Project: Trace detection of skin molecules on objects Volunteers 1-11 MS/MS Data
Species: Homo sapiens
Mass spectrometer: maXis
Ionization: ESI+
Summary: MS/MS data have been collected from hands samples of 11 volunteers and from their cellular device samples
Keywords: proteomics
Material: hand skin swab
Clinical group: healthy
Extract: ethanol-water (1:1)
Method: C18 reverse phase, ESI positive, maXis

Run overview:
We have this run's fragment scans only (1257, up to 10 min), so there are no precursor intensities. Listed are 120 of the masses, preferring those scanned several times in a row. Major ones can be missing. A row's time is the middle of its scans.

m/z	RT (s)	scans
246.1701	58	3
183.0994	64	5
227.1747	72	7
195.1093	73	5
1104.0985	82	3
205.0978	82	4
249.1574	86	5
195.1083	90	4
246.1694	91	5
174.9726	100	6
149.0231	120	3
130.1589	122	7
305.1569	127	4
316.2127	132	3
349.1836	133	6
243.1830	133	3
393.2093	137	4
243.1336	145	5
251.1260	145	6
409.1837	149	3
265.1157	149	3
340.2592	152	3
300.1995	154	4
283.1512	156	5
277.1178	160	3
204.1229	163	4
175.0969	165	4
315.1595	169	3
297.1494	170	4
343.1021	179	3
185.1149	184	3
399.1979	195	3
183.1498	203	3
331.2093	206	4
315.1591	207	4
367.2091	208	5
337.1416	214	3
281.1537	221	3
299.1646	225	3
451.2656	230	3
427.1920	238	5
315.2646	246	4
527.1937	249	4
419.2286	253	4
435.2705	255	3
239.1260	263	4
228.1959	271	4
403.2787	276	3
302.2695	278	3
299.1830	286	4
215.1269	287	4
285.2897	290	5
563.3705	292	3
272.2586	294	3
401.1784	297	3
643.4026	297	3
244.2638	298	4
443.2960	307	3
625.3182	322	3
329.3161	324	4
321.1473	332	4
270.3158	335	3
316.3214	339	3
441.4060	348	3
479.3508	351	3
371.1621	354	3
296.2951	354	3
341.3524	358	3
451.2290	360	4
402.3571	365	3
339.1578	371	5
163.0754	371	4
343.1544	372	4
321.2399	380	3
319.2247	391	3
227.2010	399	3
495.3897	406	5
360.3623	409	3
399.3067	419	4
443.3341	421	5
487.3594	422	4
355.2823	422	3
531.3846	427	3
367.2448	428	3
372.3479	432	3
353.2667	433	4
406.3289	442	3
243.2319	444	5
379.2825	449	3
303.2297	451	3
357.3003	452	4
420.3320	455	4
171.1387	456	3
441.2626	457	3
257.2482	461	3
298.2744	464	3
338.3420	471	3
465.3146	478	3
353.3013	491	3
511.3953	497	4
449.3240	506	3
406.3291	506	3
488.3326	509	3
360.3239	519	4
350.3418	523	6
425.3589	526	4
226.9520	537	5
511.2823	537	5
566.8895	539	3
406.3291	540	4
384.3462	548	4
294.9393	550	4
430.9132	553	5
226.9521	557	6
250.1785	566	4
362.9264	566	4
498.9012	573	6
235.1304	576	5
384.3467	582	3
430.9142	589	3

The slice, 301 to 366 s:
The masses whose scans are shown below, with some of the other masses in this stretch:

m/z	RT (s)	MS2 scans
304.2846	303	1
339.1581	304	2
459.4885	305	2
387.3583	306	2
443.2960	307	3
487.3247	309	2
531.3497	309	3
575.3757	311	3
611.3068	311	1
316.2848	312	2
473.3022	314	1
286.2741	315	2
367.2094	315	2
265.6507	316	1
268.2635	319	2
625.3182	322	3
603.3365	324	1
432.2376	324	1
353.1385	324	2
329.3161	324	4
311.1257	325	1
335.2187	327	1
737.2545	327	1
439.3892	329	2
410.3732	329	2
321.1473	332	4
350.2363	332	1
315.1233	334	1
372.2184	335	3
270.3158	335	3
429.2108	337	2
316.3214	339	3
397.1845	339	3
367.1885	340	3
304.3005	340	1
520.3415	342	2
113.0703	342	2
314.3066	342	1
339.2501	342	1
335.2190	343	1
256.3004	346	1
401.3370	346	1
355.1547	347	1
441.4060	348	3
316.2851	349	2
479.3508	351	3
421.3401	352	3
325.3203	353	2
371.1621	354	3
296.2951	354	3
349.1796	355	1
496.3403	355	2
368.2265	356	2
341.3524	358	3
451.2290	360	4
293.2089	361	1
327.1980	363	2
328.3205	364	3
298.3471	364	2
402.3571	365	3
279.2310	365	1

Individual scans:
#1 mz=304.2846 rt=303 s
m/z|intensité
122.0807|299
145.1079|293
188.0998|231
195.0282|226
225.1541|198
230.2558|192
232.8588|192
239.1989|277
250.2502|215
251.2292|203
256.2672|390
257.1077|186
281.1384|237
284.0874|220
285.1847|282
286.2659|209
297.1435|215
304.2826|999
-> Neutral losses: 3 H2O to 250.2502. By mass alone: 122.0807 C4H12NO3+.

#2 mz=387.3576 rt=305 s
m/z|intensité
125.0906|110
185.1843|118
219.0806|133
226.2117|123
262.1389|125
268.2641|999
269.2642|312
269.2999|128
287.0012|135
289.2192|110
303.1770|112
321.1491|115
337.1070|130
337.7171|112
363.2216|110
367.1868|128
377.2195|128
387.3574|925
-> Not annotated.

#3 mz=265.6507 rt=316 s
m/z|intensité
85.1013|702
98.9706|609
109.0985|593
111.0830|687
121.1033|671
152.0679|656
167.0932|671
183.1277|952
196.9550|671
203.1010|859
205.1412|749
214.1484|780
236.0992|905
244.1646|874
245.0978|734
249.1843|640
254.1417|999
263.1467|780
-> No annotation.

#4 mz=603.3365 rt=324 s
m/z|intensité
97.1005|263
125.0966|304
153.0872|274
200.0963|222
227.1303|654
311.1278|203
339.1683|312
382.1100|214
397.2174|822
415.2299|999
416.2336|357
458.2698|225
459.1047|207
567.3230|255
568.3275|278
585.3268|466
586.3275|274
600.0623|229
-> By mass alone: 125.0966 C8H13O+, 97.1005 C7H13+.

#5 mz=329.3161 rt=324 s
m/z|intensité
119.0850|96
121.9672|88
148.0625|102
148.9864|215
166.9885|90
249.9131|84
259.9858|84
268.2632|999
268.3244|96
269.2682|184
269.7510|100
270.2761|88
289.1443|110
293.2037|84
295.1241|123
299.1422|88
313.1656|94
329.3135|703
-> By mass alone: 119.0850 C9H11+.

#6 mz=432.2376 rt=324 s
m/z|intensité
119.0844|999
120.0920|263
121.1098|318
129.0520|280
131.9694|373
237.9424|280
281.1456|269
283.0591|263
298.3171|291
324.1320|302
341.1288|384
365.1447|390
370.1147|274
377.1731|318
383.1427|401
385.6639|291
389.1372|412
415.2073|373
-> Neutral losses: NH3 to 415.2073.

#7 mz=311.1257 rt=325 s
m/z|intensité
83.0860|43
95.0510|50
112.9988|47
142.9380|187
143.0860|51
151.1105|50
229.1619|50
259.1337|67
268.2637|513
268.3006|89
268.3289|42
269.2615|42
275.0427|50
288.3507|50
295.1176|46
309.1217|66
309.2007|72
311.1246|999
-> By mass alone: 143.0860 C11H11+, 83.0860 C6H11+.

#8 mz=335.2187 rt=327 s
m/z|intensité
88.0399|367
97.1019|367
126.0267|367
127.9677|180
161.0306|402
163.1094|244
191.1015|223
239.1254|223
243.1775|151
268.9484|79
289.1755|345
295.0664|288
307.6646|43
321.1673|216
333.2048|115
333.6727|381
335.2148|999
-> Neutral losses: C2H6O to 289.1755. By mass alone: 97.1019 C7H13+, 88.0399 C3H6NO2+.

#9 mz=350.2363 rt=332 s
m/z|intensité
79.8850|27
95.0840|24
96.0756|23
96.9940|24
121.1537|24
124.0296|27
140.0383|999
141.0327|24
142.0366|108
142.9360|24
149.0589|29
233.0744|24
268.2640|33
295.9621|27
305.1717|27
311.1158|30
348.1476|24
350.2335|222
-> Ion formula probably C20H32NO4+. Much of the strong signal is not assigned to this ion.

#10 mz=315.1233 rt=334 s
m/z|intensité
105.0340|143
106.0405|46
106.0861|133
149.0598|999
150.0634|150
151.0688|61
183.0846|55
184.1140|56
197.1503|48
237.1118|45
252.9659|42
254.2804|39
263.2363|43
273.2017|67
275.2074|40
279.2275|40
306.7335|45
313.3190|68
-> Tentatively Diethylene glycol dibenzoate, O=C(OCCOCCOC(=O)c1ccccc1)c1ccccc1 (C18H18O5, [M+H]+). This scan alone may not settle the call.
Fragment ions: 105.0340 = C7H5O+ | 149.0598 = C9H9O2+
Structure candidates for C18H18O5 [M+H]+, most likely first: Diethylene glycol dibenzoate, O=C(OCCOCCOC(=O)c1ccccc1)c1ccccc1 (0.63) | something else (0.37)

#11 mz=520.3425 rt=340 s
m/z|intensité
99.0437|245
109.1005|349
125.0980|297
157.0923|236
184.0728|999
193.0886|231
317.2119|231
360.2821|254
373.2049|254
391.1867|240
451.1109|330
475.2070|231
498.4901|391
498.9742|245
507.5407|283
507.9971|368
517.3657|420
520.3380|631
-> Ion formula probably C26H51NO7P+. This scan alone may not settle the call.

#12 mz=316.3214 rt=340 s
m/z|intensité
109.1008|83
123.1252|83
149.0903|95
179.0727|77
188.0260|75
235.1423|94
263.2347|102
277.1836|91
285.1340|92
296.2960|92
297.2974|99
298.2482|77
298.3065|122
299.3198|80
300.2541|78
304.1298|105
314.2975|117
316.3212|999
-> Ion formula probably C19H42NO2+. This scan alone may not settle the call.

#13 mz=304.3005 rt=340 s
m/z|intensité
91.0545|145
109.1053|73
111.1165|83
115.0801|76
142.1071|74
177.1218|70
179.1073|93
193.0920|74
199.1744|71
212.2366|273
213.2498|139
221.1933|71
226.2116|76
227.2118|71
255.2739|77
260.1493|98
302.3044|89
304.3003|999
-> Ion formula probably C21H38N+. This scan alone may not settle the call.

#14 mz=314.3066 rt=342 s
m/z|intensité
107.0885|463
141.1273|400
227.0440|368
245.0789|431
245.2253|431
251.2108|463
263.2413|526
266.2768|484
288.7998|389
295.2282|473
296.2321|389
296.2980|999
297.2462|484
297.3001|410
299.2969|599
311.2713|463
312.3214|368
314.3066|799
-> Ion formula probably C19H40NO2+. Much of the strong signal is not assigned to this ion.

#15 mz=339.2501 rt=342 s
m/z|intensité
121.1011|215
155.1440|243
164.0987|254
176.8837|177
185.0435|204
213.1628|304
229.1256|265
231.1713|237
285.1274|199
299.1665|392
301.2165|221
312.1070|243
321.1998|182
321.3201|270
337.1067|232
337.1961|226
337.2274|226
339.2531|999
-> By mass alone: 155.1440 C10H19O+, 121.1011 C9H13+.

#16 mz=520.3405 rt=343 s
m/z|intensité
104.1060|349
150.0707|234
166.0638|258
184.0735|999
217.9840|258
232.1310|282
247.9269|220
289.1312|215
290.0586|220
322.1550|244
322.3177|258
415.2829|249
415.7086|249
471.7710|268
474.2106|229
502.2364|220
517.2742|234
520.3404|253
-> Ion formula probably C26H51NO7P+. This scan alone may not settle the call.

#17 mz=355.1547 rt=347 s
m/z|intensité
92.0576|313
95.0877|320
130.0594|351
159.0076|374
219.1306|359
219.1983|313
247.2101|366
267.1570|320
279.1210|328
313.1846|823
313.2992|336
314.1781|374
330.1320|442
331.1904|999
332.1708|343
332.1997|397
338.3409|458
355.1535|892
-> Not annotated.

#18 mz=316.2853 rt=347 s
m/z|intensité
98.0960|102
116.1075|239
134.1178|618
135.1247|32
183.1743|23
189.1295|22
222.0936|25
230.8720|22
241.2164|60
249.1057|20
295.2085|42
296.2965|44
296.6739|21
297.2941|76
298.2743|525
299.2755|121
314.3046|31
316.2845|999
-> [M+H]+ of C18H37NO3; probably N,N-bis(2-hydroxypropyl)dodecanamide, CCCCCCCCCCCC(=O)N(CC(C)O)CC(C)O or a near isomer.
Fragment ions: 98.0960 = C6H12N+ | 116.1075 = C6H14NO+ | 134.1178 = C6H16NO2+ | 241.2164 = C15H29O2+ (C3H9NO lost) | 298.2743 = C18H36NO2+ (H2O lost) | 316.2845 = C18H38NO3+ (precursor)

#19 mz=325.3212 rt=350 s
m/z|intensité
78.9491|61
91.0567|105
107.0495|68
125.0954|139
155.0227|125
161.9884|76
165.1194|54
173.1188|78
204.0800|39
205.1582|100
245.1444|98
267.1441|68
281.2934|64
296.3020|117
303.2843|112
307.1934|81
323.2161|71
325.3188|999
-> By mass alone: 107.0495 C7H7O+.

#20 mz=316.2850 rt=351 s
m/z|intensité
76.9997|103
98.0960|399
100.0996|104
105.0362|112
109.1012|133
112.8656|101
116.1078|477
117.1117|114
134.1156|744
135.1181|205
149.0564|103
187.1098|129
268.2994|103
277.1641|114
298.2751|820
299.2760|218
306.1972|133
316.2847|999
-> Ion formula probably C18H38NO3+. This scan alone may not settle the call.

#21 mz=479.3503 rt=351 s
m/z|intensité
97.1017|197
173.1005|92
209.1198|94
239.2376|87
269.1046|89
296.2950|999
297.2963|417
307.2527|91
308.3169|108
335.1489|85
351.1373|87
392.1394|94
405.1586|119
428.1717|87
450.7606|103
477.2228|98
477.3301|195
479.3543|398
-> By mass alone: 97.1017 C7H13+.

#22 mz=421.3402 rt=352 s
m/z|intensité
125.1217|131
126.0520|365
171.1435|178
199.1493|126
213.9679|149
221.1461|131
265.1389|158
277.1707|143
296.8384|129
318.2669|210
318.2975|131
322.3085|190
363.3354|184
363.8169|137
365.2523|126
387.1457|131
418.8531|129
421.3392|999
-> Ion formula probably C23H46N2NaO3+. This scan alone may not settle the call.

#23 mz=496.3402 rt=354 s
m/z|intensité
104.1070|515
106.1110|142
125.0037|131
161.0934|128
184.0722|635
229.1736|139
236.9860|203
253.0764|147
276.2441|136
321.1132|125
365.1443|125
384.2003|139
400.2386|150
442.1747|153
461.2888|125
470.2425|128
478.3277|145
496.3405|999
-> Ion formula probably C24H51NO7P+. This scan alone may not settle the call.

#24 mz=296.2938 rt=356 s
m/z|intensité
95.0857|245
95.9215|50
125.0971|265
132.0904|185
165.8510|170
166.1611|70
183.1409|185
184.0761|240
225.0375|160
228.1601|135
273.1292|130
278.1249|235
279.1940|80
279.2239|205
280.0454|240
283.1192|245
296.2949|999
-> By mass alone: 125.0971 C8H13O+, 95.0857 C7H11+.

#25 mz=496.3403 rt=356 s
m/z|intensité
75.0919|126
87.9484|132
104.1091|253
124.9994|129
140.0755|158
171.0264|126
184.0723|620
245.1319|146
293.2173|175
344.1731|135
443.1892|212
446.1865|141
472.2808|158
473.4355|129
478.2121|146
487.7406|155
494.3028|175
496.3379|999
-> Ion formula probably C24H51NO7P+. This scan alone may not settle the call. Much of the strong signal is not assigned to this ion.

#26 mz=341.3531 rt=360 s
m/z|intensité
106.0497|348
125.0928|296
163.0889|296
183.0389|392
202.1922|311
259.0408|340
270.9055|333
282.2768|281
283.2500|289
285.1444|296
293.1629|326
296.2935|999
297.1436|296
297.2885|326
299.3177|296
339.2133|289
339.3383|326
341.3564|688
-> Neutral losses: C2H7N to 296.2935, C3H9N to 282.2768. By mass alone: 106.0497 C3H8NO3+.

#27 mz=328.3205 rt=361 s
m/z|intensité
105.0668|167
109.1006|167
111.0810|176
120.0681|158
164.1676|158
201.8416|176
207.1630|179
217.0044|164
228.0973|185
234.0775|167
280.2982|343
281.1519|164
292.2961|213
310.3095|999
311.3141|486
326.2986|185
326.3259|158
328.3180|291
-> Neutral losses: 2 H2O to 292.2961. By mass alone: 111.0810 C7H11O+, 109.1006 C8H13+.

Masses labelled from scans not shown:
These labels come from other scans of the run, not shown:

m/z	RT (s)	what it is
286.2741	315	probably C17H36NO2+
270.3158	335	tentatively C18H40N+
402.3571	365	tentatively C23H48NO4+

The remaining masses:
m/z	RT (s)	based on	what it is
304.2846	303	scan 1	unlabelled
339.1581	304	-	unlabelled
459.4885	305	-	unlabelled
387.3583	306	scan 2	unlabelled
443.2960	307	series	probably an ethoxylated polymer, one of a series 44.026 Da apart in neutral mass
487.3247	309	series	probably an ethoxylated polymer, one of a series 44.026 Da apart in neutral mass
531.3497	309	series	probably an ethoxylated polymer, one of a series 44.026 Da apart in neutral mass
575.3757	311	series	probably an ethoxylated polymer, one of a series 44.026 Da apart in neutral mass
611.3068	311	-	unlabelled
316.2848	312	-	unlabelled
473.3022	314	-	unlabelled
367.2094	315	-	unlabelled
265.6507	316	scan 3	unlabelled
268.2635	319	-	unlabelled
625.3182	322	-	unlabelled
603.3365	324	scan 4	unlabelled
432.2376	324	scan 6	unlabelled
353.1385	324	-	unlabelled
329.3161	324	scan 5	unlabelled
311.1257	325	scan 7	unlabelled
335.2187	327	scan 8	unlabelled
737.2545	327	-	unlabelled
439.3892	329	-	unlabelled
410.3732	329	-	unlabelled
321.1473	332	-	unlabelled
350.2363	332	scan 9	tentatively C20H32NO4+ (the spectrum may be mixed)
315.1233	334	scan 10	tentatively Diethylene glycol dibenzoate, C18H18O5 [M+H]+, usually a lab contaminant
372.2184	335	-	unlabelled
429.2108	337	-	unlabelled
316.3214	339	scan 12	tentatively C19H42NO2+
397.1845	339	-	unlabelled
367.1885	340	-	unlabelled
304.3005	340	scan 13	tentatively C21H38N+
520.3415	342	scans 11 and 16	tentatively C26H51NO7P+
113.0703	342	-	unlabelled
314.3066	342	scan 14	tentatively C19H40NO2+ (the spectrum may be mixed)
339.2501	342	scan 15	unlabelled
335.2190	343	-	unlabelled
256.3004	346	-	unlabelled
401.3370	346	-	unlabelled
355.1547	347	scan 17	unlabelled
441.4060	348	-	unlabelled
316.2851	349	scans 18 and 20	likely N,N-bis(2-hydroxypropyl)dodecanamide or an isomer, C18H37NO3 [M+H]+, usually a lab contaminant
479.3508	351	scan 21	unlabelled
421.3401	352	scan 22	tentatively C23H46N2NaO3+
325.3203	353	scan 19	unlabelled
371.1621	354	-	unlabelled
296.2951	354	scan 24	unlabelled
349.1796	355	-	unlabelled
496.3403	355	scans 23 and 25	tentatively C24H51NO7P+
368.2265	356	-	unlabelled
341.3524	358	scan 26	unlabelled
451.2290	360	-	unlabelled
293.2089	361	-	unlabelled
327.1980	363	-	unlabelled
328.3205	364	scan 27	unlabelled
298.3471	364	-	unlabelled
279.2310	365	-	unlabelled